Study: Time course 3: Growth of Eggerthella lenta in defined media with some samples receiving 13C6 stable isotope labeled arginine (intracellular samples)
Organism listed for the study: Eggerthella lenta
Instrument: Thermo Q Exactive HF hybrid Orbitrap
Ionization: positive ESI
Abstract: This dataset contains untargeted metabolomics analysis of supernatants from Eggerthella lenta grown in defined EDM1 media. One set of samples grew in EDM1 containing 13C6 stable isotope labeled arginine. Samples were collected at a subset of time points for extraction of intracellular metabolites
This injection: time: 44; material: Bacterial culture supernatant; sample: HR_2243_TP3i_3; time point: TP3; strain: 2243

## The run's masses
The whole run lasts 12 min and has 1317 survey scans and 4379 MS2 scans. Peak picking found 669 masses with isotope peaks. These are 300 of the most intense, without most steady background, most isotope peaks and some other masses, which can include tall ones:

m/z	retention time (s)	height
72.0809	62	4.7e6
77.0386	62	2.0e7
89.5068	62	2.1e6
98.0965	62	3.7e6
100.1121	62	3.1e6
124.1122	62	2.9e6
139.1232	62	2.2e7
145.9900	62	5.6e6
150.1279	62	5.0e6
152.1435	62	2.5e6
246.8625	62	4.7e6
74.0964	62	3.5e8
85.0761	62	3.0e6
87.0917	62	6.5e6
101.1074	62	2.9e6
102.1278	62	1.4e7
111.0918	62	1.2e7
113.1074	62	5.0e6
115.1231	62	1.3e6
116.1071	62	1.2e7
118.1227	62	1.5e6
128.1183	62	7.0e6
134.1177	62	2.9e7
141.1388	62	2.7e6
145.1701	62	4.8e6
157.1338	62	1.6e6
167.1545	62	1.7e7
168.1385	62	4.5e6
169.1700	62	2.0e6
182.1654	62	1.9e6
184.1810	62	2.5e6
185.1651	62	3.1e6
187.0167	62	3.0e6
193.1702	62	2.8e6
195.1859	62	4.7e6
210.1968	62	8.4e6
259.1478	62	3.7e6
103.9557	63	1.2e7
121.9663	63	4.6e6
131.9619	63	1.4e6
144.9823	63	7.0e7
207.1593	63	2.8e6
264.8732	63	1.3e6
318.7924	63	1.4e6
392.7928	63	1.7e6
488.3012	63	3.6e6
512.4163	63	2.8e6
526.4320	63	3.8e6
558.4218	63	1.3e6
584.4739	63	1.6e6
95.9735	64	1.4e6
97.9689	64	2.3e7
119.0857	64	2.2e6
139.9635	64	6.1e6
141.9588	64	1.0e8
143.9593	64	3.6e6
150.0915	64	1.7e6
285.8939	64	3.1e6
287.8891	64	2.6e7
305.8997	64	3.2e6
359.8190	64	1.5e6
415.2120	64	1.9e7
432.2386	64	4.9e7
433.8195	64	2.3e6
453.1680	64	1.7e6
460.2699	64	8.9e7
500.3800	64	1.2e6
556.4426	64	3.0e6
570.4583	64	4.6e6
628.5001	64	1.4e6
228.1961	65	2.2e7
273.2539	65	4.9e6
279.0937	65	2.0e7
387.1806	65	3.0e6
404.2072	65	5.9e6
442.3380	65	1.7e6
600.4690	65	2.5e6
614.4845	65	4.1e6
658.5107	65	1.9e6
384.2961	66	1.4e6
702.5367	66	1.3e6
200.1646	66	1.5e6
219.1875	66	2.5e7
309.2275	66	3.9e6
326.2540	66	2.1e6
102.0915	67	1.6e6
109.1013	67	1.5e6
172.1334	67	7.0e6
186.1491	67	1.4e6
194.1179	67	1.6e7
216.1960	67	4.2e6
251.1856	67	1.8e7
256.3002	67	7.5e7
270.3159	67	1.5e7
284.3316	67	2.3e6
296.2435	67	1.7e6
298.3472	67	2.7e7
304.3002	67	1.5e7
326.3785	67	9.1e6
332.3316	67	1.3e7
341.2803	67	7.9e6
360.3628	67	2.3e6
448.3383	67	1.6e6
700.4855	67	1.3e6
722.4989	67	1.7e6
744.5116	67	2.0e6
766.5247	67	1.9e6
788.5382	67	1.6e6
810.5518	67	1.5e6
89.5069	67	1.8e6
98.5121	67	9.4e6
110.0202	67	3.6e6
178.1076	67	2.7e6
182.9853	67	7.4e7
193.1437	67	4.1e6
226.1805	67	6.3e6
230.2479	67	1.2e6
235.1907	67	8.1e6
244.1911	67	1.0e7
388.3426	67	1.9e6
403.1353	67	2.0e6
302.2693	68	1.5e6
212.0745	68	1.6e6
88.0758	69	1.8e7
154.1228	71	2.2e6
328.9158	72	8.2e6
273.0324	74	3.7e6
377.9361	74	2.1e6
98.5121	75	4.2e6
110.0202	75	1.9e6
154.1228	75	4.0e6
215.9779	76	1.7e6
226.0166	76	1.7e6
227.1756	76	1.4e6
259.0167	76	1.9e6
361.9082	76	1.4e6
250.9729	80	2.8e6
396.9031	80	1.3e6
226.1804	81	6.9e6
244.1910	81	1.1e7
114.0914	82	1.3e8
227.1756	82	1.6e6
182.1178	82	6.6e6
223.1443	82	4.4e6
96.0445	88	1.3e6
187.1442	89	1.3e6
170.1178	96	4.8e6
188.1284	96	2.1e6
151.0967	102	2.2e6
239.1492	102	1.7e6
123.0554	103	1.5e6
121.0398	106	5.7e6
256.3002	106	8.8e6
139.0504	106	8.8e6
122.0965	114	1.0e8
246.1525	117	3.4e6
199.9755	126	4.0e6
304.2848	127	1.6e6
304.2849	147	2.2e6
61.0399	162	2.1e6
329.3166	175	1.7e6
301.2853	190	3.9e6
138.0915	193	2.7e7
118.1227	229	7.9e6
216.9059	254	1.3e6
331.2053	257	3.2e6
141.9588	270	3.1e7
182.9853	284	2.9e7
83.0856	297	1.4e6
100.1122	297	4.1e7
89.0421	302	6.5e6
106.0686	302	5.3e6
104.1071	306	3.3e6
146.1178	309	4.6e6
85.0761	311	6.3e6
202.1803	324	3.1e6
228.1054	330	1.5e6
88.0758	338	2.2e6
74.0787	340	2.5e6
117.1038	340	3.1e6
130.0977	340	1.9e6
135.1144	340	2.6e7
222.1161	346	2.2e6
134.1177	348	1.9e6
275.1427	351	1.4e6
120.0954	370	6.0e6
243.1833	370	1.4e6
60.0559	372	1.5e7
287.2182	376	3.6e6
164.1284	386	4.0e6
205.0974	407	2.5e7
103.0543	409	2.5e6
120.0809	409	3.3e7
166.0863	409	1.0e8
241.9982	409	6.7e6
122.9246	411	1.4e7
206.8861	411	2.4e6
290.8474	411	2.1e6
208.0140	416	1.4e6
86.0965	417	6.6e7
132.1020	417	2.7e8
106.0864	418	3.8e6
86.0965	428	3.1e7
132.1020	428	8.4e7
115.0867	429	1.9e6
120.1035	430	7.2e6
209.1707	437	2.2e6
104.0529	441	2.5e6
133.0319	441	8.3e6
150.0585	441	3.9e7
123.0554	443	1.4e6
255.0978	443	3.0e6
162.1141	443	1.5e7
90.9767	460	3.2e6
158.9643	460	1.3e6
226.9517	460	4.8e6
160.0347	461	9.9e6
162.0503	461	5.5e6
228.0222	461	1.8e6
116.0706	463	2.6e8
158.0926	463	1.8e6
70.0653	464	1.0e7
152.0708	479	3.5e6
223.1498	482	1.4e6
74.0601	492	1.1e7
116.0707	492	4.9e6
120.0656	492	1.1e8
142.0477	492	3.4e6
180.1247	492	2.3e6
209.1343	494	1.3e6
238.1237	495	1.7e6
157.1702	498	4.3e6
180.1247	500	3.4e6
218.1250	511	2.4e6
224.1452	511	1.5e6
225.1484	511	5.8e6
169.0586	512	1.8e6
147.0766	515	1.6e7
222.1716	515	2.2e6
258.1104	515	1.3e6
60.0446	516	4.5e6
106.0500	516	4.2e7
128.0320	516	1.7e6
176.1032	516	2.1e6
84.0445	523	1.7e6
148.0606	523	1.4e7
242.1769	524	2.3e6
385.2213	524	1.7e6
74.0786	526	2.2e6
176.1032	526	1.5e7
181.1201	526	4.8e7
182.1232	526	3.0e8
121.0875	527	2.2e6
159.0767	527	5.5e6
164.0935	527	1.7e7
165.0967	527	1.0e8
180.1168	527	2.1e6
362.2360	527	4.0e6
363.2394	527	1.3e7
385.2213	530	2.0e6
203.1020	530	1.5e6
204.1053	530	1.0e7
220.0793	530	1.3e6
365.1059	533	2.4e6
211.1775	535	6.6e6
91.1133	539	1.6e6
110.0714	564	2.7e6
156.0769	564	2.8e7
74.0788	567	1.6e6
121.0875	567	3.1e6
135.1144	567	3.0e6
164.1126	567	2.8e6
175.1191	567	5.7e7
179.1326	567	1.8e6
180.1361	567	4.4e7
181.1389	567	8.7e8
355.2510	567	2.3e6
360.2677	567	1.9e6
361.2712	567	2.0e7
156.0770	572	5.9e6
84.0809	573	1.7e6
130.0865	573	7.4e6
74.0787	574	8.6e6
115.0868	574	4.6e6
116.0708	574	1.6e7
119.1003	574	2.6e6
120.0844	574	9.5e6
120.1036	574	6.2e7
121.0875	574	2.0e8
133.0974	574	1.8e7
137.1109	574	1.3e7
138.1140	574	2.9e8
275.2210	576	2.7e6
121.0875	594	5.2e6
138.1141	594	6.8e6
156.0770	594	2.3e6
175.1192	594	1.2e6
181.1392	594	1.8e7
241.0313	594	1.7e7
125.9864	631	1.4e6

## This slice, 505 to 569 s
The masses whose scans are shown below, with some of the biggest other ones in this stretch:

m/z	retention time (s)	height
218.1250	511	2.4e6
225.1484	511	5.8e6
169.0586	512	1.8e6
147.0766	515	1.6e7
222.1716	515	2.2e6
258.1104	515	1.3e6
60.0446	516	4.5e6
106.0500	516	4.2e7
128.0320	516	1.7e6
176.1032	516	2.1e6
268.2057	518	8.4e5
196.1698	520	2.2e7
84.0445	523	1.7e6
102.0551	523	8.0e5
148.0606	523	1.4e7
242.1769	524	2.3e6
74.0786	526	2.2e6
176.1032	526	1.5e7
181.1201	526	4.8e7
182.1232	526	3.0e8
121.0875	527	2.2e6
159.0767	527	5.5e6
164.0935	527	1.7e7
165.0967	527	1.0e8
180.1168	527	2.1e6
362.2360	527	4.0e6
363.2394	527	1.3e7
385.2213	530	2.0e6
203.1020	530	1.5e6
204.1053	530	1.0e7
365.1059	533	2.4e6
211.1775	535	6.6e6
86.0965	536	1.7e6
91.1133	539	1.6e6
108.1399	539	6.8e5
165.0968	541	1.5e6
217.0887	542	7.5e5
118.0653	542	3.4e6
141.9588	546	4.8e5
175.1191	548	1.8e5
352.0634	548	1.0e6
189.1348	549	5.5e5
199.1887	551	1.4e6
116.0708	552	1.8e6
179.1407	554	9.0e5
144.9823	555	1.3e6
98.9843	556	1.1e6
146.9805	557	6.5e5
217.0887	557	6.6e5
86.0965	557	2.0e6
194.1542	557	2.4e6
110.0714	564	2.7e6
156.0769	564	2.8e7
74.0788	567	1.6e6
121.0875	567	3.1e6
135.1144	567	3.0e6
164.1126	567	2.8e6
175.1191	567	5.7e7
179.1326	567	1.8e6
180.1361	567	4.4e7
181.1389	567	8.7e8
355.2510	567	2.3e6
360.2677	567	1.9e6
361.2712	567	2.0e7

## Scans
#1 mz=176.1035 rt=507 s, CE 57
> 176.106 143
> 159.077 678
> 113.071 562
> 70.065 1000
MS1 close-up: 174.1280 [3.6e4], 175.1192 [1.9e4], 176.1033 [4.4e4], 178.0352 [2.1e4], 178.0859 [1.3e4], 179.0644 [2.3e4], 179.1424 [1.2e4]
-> The ion is C6H14N3O3+.
Fragment ions: 70.065 C4H8N+ loss of C2H6N2O3; 113.071 C5H9N2O+ loss of CH5NO2; 159.077 C6H11N2O3+ loss of NH3
Candidates for C6H13N3O3 [M+H]+, with the chance of each: Citrulline, NC(=O)NCCCC(N)C(=O)O (14%); other (86%)

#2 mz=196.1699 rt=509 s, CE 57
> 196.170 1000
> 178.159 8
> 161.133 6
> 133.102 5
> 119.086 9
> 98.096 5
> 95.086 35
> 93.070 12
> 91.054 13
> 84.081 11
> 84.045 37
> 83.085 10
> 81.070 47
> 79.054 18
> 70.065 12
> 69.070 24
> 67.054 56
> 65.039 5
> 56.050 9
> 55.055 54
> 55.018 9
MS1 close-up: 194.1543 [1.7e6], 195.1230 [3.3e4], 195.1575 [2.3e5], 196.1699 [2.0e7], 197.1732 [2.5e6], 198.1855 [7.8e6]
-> Ion C12H22NO+, likely [M+H]+ of C12H21NO; structure open.
Fragment ions: 55.018 C3H3O+ loss of C9H19N; 55.055 C4H7+ loss of C8H15NO; 56.050 C3H6N+ loss of C9H16O; 65.039 C5H5+ loss of C7H17NO; 67.054 C5H7+ loss of C7H15NO; 69.070 C5H9+ loss of C7H13NO; 70.065 C4H8N+ loss of C8H14O; 79.054 C6H7+ loss of C6H15NO; 81.070 C6H9+ loss of C6H13NO; 83.085 C6H11+ loss of C6H11NO; 84.045 C4H6NO+ loss of C8H16; 84.081 C5H10N+ loss of C7H12O; 91.054 C7H7+; 93.070 C7H9+ loss of C5H13NO; 95.086 C7H11+ loss of C5H11NO; 98.096 C6H12N+ loss of C6H10O; 119.086 C9H11+; 133.102 C10H13+; 161.133 C12H17+ loss of H2O + NH3; 178.159 C12H20N+ loss of H2O; 196.170 precursor
Candidates for C12H21NO [M+H]+, with the chance of each: 5-[(E)-oct-1-enyl]pyrrolidin-2-one, CCCCCCC=CC1CCC(=O)N1 (16%); other (84%)

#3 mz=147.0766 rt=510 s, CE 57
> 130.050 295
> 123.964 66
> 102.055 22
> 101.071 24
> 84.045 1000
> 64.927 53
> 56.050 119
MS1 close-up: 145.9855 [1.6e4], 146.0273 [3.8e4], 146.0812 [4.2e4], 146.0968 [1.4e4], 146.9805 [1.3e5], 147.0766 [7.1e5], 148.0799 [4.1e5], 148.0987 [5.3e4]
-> [M+NH4]+, C5H7NO3, C1(=O)CCC(C(=O)O)N1, Pyroglutamic acid [level 2].
Fragment ions: 56.050 C3H6N+ loss of C2H5NO3; 84.045 C4H6NO+ loss of CH5NO2; 101.071 C4H9N2O+ loss of CH2O2; 102.055 C4H8NO2+ loss of CH3NO; 130.050 C5H8NO3+ loss of NH3

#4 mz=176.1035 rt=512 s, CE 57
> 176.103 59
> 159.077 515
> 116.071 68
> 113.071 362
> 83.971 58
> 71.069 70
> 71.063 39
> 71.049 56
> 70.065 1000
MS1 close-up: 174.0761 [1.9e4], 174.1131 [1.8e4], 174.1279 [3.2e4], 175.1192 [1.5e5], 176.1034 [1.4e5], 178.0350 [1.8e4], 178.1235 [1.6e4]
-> C6H13N3O3, seen as [M+H]+; assigned to Citrulline, NC(=O)NCCCC(N)C(=O)O. Class: Carboxylic acids and derivatives.
Fragment ions: 70.065 C4H8N+ loss of C2H6N2O3; 71.049 C4H7O+ loss of C2H7N3O2; 113.071 C5H9N2O+ loss of CH5NO2; 116.071 C5H10NO2+ (*CCCC(N)C(=O)O); 159.077 C6H11N2O3+ loss of NH3; 176.103 precursor
Candidates for C6H13N3O3 [M+H]+, with the chance of each: Citrulline, NC(=O)NCCCC(N)C(=O)O (94%); other (6%)

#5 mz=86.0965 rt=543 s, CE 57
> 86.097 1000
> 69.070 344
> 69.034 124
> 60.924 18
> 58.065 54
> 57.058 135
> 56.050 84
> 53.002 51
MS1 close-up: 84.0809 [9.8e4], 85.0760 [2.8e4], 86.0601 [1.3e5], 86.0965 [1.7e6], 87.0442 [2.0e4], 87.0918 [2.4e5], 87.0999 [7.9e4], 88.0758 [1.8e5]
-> Ion C5H12N+, likely [M+H]+ of C5H11N; structure open.
Fragment ions: 56.050 C3H6N+ loss of C2H6; 58.065 C3H8N+ loss of C2H4; 69.070 C5H9+ loss of NH3; 86.097 precursor
Candidates for C5H11N [M+H]+, with the chance of each: pentan-2-imine, CCCC(C)=N (7%); Piperidine, C1CCNCC1 (7%); other (86%)

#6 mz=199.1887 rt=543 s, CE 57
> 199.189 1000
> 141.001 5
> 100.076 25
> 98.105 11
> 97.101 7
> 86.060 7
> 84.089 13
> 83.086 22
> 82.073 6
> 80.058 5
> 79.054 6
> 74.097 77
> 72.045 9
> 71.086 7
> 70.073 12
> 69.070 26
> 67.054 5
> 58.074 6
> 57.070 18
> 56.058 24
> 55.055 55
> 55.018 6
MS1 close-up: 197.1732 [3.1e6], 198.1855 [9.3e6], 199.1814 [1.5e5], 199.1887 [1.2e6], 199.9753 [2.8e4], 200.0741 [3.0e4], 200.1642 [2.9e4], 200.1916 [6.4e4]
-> [M+H]+ of C12H23NO; best candidate, uncertain: Azacyclotridecan-2-one, O=C1CCCCCCCCCCCN1. The selected precursor is its M+1 isotope peak.

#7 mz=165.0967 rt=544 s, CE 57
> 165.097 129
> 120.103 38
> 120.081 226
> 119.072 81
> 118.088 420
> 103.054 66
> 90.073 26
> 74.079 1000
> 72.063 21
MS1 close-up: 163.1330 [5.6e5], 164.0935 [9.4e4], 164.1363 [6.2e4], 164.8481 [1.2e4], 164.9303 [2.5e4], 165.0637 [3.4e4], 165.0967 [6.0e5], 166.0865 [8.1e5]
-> No annotation.

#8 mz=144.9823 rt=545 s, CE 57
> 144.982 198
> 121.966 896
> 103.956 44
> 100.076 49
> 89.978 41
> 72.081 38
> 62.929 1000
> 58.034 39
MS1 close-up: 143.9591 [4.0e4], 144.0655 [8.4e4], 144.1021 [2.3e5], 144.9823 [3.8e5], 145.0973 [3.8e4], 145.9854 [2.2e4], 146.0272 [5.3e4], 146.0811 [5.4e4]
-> Reads as inorganic or metal-containing ion.

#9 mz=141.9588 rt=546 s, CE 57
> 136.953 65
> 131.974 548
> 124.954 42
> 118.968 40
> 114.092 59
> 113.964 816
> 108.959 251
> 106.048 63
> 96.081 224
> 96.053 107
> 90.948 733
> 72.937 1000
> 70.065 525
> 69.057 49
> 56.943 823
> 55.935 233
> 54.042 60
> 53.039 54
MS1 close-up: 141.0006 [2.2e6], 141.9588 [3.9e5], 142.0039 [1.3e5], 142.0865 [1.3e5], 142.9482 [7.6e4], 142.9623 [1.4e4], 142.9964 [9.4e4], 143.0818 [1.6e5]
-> Reads as inorganic or metal-containing ion.

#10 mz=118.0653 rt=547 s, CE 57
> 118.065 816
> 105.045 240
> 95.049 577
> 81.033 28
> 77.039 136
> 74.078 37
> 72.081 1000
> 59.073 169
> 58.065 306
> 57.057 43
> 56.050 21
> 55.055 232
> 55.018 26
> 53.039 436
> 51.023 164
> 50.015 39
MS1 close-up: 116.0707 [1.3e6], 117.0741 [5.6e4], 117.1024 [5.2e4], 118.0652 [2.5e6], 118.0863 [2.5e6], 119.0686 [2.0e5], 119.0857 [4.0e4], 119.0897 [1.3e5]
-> The ion is C8H8N+. The spectrum may be mixed.

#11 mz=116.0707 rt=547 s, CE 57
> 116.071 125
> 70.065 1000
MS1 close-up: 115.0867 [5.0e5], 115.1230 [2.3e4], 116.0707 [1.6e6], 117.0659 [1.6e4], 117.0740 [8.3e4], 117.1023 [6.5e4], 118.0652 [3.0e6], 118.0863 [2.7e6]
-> Likely Proline, O=C(O)C1CCCN1 or a close isomer (C5H9NO2, [M+H]+).
Fragment ions: 70.065 C4H8N+ loss of CH2O2; 116.071 precursor
Candidates for C5H9NO2 [M+H]+, with the chance of each: Proline, O=C(O)C1CCCN1 (46%); other (54%)

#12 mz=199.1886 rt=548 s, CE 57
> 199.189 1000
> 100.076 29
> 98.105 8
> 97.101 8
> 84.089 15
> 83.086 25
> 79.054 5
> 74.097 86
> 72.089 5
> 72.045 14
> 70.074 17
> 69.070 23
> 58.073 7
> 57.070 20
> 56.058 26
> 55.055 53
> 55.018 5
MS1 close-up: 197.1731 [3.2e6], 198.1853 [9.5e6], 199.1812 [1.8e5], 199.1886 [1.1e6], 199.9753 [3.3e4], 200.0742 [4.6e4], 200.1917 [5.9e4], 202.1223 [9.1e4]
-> [M+H]+ of C12H23NO; best candidate, uncertain: Azacyclotridecan-2-one, O=C1CCCCCCCCCCCN1. The selected precursor is its M+1 isotope peak.

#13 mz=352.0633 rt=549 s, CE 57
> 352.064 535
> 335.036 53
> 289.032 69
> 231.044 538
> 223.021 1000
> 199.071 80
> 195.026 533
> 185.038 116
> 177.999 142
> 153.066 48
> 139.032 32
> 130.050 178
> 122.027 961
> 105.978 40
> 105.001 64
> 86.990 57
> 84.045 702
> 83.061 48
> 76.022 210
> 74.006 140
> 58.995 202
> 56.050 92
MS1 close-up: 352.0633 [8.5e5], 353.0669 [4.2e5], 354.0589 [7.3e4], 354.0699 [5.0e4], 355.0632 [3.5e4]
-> Precursor loses C5H7NO3 to 223.021. Fragments with one fitting formula: 130.050 C5H8NO3+, 84.045 C4H6NO+, 56.050 C3H6N+. Often a marker: 84.045 (glutamate or glutamine fragment); isomers are possible.

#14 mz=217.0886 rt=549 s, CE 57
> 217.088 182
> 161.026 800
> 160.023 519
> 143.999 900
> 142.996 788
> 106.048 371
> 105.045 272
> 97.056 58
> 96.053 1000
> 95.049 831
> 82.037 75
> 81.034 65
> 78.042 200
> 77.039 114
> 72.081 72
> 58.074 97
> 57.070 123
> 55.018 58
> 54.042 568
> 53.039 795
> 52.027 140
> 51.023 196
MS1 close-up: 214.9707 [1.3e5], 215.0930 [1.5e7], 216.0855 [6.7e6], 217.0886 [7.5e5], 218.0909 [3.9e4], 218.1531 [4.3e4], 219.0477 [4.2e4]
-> Probably not a sample metabolite as such: magnesium adduct ion, MgC4H16N3O4Na+.

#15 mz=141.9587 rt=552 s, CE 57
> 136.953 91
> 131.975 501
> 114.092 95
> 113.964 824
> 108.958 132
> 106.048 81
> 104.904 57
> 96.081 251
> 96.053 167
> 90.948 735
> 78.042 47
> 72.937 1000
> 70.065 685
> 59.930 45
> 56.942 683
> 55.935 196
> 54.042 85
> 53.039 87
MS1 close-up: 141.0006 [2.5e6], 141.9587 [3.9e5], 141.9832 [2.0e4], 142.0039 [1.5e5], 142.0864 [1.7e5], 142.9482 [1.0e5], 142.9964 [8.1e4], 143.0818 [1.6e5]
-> Reads as inorganic or metal-containing ion.

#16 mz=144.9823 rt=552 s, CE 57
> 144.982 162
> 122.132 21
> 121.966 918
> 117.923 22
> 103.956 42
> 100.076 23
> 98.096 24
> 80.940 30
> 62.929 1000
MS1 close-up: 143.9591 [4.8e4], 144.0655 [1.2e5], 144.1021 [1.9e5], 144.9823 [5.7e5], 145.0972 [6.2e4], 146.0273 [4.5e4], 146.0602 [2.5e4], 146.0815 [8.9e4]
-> Reads as inorganic or metal-containing ion.

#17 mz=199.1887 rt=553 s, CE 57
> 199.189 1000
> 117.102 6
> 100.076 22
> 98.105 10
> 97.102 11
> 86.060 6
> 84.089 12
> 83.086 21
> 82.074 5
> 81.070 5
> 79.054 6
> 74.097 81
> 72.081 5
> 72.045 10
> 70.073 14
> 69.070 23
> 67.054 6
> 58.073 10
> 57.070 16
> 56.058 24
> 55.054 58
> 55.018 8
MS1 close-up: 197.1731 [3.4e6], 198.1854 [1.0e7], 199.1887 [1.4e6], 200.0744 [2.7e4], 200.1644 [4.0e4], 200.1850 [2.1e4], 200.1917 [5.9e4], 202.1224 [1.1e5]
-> Fragments with one fitting formula: 74.097 C4H12N+.

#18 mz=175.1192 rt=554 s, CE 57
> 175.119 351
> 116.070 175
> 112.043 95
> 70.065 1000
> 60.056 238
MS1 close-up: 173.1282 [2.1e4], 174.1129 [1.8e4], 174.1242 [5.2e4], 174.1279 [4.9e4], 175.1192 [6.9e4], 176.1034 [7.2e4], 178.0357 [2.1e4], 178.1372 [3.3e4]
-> Likely Arginine, NC(N)=NCCCC(N)C(=O)O (C6H14N4O2, [M+H]+).
Fragment ions: 70.065 C4H8N+ loss of C2H7N3O2; 116.070 C5H10NO2+ (*CCCC(N)C(=O)O); 175.119 precursor
Candidates for C6H14N4O2 [M+H]+, with the chance of each: Arginine, NC(N)=NCCCC(N)C(=O)O (89%); other (11%)

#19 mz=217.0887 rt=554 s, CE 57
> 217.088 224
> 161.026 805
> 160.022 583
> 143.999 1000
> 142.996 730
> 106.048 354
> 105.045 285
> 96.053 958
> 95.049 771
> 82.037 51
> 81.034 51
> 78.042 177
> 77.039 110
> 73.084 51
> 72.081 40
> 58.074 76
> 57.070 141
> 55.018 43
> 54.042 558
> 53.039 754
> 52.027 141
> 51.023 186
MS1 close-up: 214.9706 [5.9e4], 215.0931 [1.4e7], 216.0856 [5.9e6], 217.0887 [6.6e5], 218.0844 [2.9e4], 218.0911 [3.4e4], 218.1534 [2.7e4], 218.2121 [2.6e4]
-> Probably not a sample metabolite as such: magnesium adduct ion, MgC4H16N3O4Na+.

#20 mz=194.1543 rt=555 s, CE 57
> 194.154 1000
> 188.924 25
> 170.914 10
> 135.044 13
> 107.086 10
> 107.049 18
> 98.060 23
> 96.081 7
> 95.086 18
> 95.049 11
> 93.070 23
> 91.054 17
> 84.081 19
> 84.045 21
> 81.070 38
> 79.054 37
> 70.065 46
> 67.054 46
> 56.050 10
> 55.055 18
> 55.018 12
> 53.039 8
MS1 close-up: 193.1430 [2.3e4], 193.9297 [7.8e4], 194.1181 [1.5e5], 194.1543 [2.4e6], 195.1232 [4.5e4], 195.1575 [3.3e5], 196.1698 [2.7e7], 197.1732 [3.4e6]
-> Ion C12H20NO+, likely [M+H]+ of C12H19NO; structure open.
Fragment ions: 53.039 C4H5+ loss of C8H15NO; 55.018 C3H3O+ loss of C9H17N; 55.055 C4H7+ loss of C8H13NO; 56.050 C3H6N+ loss of C9H14O; 67.054 C5H7+ loss of C7H13NO; 70.065 C4H8N+ loss of C8H12O; 79.054 C6H7+ loss of C6H13NO; 81.070 C6H9+ loss of C6H11NO; 84.045 C4H6NO+ loss of C8H14; 84.081 C5H10N+ loss of C7H10O; 91.054 C7H7+ loss of C5H13NO; 93.070 C7H9+ loss of C5H11NO; 95.049 C6H7O+ loss of C6H13N; 95.086 C7H11+ loss of C5H9NO; 96.081 C6H10N+ loss of C6H10O; 98.060 C5H8NO+ loss of C7H12; 107.049 C7H7O+ loss of C5H13N; 107.086 C8H11+ loss of C4H9NO; 194.154 precursor
Candidates for C12H19NO [M+H]+, with the chance of each: 1-azatricyclo[7.3.1.05,13]tridecan-2-one, O=C1CCC2CCCC3CCCN1C32 (17%); other (83%)

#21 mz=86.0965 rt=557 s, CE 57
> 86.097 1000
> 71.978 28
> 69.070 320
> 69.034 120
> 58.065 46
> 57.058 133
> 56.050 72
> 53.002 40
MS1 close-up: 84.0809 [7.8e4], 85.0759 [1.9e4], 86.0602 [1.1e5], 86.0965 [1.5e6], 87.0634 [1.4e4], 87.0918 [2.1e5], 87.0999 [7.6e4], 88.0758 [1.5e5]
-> Ion C5H12N+, likely [M+H]+ of C5H11N; structure open.
Fragment ions: 56.050 C3H6N+ loss of C2H6; 58.065 C3H8N+ loss of C2H4; 69.070 C5H9+ loss of NH3; 86.097 precursor
Candidates for C5H11N [M+H]+, with the chance of each: pentan-2-imine, CCCC(C)=N (7%); Piperidine, C1CCNCC1 (7%); other (86%)

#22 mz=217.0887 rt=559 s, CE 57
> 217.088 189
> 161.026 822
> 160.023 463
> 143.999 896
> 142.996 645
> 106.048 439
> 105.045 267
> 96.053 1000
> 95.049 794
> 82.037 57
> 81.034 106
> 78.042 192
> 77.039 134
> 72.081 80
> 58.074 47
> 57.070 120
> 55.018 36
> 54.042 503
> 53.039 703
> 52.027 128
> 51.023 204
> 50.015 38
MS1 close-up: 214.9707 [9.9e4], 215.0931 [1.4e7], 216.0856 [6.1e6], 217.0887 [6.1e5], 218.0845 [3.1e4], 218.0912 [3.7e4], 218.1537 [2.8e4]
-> Probably not a sample metabolite as such: magnesium adduct ion, MgC4H16N3O4Na+.

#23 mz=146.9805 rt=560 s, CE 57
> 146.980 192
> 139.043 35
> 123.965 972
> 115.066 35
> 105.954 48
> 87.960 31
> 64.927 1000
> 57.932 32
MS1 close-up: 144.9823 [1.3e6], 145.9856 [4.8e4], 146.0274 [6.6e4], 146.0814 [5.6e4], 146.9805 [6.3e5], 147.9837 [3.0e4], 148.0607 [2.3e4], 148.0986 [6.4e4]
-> Reads as inorganic or metal-containing ion.

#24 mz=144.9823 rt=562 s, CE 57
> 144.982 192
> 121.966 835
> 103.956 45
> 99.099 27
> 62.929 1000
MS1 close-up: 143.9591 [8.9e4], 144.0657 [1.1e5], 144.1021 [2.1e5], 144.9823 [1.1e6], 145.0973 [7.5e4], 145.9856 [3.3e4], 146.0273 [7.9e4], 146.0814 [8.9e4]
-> Reads as inorganic or metal-containing ion.

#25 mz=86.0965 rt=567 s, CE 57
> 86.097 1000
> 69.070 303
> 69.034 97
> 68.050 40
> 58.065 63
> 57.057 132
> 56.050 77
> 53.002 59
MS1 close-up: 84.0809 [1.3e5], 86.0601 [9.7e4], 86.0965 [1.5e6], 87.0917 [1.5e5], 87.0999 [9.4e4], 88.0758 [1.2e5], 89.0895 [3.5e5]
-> Ion C5H12N+, likely [M+H]+ of C5H11N; structure open.
Fragment ions: 56.050 C3H6N+ loss of C2H6; 58.065 C3H8N+ loss of C2H4; 69.070 C5H9+ loss of NH3; 86.097 precursor
Candidates for C5H11N [M+H]+, with the chance of each: pentan-2-imine, CCCC(C)=N (7%); Piperidine, C1CCNCC1 (7%); other (86%)

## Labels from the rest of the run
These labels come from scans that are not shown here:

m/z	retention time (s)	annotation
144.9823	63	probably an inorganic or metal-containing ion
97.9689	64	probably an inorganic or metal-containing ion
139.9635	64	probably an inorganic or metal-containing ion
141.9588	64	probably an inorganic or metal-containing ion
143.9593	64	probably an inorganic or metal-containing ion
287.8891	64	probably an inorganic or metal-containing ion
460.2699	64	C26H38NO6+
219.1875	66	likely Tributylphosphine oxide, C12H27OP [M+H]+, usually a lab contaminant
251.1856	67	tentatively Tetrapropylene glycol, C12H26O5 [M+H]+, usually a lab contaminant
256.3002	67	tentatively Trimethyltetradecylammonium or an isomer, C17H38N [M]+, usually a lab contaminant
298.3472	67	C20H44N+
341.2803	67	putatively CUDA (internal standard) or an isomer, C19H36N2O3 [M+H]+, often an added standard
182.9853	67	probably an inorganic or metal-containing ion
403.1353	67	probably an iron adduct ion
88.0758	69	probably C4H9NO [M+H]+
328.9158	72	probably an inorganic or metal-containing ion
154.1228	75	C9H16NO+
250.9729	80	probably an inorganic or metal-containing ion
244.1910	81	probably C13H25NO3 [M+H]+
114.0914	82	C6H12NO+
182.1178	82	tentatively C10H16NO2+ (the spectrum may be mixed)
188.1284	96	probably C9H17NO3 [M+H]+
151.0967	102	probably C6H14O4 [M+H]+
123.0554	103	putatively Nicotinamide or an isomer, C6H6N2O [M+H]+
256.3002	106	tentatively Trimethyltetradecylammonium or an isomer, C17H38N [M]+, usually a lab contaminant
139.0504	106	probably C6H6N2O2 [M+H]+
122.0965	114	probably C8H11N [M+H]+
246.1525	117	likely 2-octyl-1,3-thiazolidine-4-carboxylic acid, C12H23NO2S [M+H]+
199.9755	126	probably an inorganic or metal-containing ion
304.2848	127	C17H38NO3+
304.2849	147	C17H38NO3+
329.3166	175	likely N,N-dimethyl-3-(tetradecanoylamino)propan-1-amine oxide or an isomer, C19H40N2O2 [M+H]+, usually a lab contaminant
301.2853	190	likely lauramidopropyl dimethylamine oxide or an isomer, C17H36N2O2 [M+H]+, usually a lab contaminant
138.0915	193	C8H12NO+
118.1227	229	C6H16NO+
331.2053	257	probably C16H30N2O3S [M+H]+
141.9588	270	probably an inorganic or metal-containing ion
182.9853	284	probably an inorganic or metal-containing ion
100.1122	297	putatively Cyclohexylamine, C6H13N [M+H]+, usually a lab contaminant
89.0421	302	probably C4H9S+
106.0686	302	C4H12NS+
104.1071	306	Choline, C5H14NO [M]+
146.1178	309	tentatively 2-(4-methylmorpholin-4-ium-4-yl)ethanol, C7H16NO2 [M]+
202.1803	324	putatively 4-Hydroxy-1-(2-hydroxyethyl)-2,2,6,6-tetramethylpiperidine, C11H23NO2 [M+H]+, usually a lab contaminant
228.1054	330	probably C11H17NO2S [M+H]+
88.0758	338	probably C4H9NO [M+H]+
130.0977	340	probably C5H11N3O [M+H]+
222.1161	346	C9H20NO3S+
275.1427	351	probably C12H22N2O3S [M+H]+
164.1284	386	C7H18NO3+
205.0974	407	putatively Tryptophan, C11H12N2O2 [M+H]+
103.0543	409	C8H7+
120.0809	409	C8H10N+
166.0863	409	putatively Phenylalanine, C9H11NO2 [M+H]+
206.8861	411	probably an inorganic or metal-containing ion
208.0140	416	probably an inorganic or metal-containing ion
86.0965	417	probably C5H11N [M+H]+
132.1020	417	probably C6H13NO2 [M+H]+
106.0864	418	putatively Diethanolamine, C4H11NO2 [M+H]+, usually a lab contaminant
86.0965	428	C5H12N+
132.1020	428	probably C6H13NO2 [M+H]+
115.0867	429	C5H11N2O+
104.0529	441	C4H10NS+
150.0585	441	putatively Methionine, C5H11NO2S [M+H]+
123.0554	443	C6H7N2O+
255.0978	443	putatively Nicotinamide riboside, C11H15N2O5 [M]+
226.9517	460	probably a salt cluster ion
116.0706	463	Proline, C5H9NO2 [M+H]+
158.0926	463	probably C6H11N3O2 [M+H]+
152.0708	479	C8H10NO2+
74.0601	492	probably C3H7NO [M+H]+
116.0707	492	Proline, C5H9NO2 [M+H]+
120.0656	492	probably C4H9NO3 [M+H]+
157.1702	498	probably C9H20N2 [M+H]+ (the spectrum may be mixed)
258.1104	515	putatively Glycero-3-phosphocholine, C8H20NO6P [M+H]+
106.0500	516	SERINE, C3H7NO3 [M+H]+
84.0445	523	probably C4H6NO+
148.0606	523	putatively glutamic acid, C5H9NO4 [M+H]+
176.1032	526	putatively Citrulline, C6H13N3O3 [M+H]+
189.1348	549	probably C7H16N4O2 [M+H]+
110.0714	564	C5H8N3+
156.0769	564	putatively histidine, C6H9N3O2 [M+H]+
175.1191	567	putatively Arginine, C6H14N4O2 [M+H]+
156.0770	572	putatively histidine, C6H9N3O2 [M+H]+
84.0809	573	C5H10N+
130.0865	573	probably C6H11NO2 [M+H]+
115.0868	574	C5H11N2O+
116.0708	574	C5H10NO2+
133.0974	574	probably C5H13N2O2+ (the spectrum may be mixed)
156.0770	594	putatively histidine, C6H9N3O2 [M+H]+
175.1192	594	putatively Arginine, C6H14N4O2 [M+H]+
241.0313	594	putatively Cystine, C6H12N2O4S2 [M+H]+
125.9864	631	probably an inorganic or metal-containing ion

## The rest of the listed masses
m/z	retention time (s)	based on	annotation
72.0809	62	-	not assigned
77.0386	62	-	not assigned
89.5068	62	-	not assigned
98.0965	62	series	probably an ethoxylated polymer, one of a series with steps of C2H4O
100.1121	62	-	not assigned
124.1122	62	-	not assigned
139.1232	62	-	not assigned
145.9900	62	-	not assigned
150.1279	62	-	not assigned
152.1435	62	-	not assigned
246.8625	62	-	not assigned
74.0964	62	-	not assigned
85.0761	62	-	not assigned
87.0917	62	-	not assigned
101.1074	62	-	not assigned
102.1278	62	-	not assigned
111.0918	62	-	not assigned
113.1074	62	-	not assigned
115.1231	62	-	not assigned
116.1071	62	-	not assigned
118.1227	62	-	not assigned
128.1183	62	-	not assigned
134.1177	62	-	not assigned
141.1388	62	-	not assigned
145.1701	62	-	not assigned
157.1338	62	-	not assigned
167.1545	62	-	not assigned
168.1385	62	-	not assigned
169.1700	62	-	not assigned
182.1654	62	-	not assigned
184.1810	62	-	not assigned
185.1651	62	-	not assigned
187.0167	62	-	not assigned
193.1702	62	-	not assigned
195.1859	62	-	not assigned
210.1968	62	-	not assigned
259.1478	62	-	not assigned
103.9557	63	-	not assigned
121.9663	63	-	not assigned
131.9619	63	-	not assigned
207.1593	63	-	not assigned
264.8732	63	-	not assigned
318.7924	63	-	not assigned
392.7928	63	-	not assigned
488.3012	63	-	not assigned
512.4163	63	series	probably an ethoxylated polymer, one of a series with steps of C2H4O
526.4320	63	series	probably an ethoxylated polymer, one of a series with steps of C2H4O
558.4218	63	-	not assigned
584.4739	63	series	probably an ethoxylated polymer, one of a series with steps of C2H4O
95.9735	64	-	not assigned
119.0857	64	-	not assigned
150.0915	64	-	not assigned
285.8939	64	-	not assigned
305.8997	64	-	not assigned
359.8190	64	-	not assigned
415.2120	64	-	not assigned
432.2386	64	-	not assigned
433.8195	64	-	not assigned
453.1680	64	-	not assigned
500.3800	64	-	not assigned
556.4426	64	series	probably an ethoxylated polymer, one of a series with steps of C2H4O
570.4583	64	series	probably an ethoxylated polymer, one of a series with steps of C2H4O
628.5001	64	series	probably an ethoxylated polymer, one of a series with steps of C2H4O
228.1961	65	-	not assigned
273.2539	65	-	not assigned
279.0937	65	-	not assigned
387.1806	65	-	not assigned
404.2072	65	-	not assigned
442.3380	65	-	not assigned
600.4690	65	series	probably an ethoxylated polymer, one of a series with steps of C2H4O
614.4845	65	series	probably an ethoxylated polymer, one of a series with steps of C2H4O
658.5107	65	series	probably an ethoxylated polymer, one of a series with steps of C2H4O
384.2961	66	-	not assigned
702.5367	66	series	probably an ethoxylated polymer, one of a series with steps of C2H4O
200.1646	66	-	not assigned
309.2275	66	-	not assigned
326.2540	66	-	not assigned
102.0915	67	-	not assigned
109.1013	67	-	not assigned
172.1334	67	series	probably an ethoxylated polymer, one of a series with steps of C2H4O
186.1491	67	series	probably an ethoxylated polymer, one of a series with steps of C2H4O
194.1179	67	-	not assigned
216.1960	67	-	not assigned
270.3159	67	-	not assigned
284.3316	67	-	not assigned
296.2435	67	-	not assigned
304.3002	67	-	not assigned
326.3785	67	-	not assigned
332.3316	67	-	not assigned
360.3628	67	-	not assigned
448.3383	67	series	probably an ethoxylated polymer, one of a series with steps of C2H4O
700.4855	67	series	probably an ethoxylated polymer, one of a series with steps of C2H4O
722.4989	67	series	probably an ethoxylated polymer, one of a series with steps of C2H4O
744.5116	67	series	probably an ethoxylated polymer, one of a series with steps of C2H4O
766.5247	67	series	probably an ethoxylated polymer, one of a series with steps of C2H4O
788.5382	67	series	probably an ethoxylated polymer, one of a series with steps of C2H4O
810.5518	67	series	probably an ethoxylated polymer, one of a series with steps of C2H4O
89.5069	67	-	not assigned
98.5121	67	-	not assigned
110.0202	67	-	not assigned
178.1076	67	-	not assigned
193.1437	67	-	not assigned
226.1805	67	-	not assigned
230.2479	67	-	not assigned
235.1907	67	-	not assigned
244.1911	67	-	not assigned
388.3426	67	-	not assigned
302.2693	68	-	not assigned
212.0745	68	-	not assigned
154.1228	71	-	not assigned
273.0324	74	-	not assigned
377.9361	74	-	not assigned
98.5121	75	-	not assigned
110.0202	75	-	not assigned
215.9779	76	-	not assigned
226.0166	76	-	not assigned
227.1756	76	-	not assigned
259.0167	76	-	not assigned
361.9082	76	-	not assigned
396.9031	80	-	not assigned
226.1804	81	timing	probably [M+H-H2O]+ of the molecule that gives 244.1910 (C13H25NO3)
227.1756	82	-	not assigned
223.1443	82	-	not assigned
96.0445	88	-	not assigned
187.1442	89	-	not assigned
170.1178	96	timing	probably [M+H-H2O]+ of the molecule that gives 188.1284 (C9H17NO3)
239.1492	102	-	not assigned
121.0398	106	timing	probably [M+H-H2O]+ of the molecule that gives 139.0504 (C6H6N2O2)
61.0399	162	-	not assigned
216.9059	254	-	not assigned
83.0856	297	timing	probably [M+H-NH3]+ of the molecule that gives 100.1122 (putatively Cyclohexylamine), usually a lab contaminant
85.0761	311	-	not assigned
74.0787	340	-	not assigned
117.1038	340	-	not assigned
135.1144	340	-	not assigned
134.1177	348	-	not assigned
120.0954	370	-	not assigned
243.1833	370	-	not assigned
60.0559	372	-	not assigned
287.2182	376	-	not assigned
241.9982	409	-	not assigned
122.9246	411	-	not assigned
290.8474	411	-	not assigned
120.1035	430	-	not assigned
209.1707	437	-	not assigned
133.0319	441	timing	probably [M+H-NH3]+ of the molecule that gives 150.0585 (putatively Methionine)
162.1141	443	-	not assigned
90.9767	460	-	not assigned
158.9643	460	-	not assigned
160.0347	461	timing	probably [M+2Na-H]+ of the molecule that gives 116.0706 (Proline)
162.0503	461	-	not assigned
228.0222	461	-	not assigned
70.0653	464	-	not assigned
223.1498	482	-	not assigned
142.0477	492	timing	probably [M+Na]+ of the molecule that gives 120.0656 (C4H9NO3)
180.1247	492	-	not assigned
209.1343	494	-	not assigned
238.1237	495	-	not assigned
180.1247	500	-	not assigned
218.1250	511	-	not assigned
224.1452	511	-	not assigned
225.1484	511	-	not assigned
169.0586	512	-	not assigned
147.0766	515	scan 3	putatively Pyroglutamic acid, C5H7NO3 [M+NH4]+
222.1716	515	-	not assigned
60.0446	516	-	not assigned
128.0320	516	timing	probably [M+Na]+ of the molecule that gives 106.0500 (SERINE)
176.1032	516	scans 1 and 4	Citrulline, C6H13N3O3 [M+H]+
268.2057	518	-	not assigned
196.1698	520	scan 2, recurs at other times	probably C12H21NO [M+H]+ (perhaps background, or a peak's tail)
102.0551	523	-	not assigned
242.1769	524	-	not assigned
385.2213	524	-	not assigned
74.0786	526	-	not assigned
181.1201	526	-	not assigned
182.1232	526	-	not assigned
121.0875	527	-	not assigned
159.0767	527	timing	probably [M+H-NH3]+ of the molecule that gives 176.1032 (putatively Citrulline)
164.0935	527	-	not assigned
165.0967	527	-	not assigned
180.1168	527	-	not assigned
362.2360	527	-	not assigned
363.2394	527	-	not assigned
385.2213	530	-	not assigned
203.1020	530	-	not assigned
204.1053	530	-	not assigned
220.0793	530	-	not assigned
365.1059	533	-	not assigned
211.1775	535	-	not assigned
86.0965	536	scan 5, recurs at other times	probably C5H11N [M+H]+ (perhaps background, or a peak's tail)
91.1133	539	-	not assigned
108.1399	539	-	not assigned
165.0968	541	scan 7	not assigned
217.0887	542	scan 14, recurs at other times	probably a magnesium adduct ion (perhaps background, or a peak's tail)
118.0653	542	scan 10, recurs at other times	probably C8H8N+ (the spectrum may be mixed) (perhaps background, or a peak's tail)
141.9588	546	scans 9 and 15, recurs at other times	probably an inorganic or metal-containing ion (perhaps background, or a peak's tail)
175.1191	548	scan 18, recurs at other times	likely Arginine, C6H14N4O2 [M+H]+ (perhaps background, or a peak's tail)
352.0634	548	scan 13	not assigned
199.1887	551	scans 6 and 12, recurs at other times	perhaps an isotope peak of C12H24NO+ (perhaps background, or a peak's tail)
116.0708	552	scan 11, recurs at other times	likely Proline or an isomer, C5H9NO2 [M+H]+ (perhaps background, or a peak's tail)
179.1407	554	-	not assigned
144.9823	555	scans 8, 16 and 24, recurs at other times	probably an inorganic or metal-containing ion (perhaps background, or a peak's tail)
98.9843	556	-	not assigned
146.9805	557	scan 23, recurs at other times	probably an inorganic or metal-containing ion (perhaps background, or a peak's tail)
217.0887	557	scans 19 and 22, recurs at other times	probably a magnesium adduct ion (perhaps background, or a peak's tail)
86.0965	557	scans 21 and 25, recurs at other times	probably C5H11N [M+H]+ (perhaps background, or a peak's tail)
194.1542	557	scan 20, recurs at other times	probably C12H19NO [M+H]+ (perhaps background, or a peak's tail)
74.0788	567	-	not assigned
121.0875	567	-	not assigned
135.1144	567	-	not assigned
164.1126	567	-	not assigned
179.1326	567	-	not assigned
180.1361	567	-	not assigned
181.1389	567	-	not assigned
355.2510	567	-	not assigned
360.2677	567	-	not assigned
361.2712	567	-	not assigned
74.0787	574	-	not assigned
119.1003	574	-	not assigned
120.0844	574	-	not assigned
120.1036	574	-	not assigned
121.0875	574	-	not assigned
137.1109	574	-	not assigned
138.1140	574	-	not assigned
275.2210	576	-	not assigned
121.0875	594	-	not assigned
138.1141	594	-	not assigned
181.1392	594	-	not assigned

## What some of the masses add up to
- At 81 s, 2 masses probably come from one molecule, C13H25NO3: 244.1910 [M+H]+ and 226.1804 [M+H-H2O]+.
- At 96 s, 2 masses probably come from one molecule, C9H17NO3: 188.1284 [M+H]+ and 170.1178 [M+H-H2O]+.
- At 106 s, 2 masses probably come from one molecule, C6H6N2O2: 139.0504 [M+H]+ and 121.0398 [M+H-H2O]+.
- At 297 s, 2 masses probably come from one molecule, putatively Cyclohexylamine (C6H13N), usually a lab contaminant: 100.1122 [M+H]+ and 83.0856 [M+H-NH3]+.
- At 441 s, 2 masses probably come from one molecule, putatively Methionine (C5H11NO2S): 150.0585 [M+H]+ and 133.0319 [M+H-NH3]+.
- At 463 s, 2 masses probably come from one molecule, Proline (C5H9NO2): 116.0706 [M+H]+ and 160.0347 [M+2Na-H]+.
- At 492 s, 2 masses probably come from one molecule, C4H9NO3: 120.0656 [M+H]+ and 142.0477 [M+Na]+.
- At 516 s, 2 masses probably come from one molecule, SERINE (C3H7NO3): 106.0500 [M+H]+ and 128.0320 [M+Na]+.
- At 526 s, 2 masses probably come from one molecule, putatively Citrulline (C6H13N3O3): 176.1032 [M+H]+ and 159.0767 [M+H-NH3]+.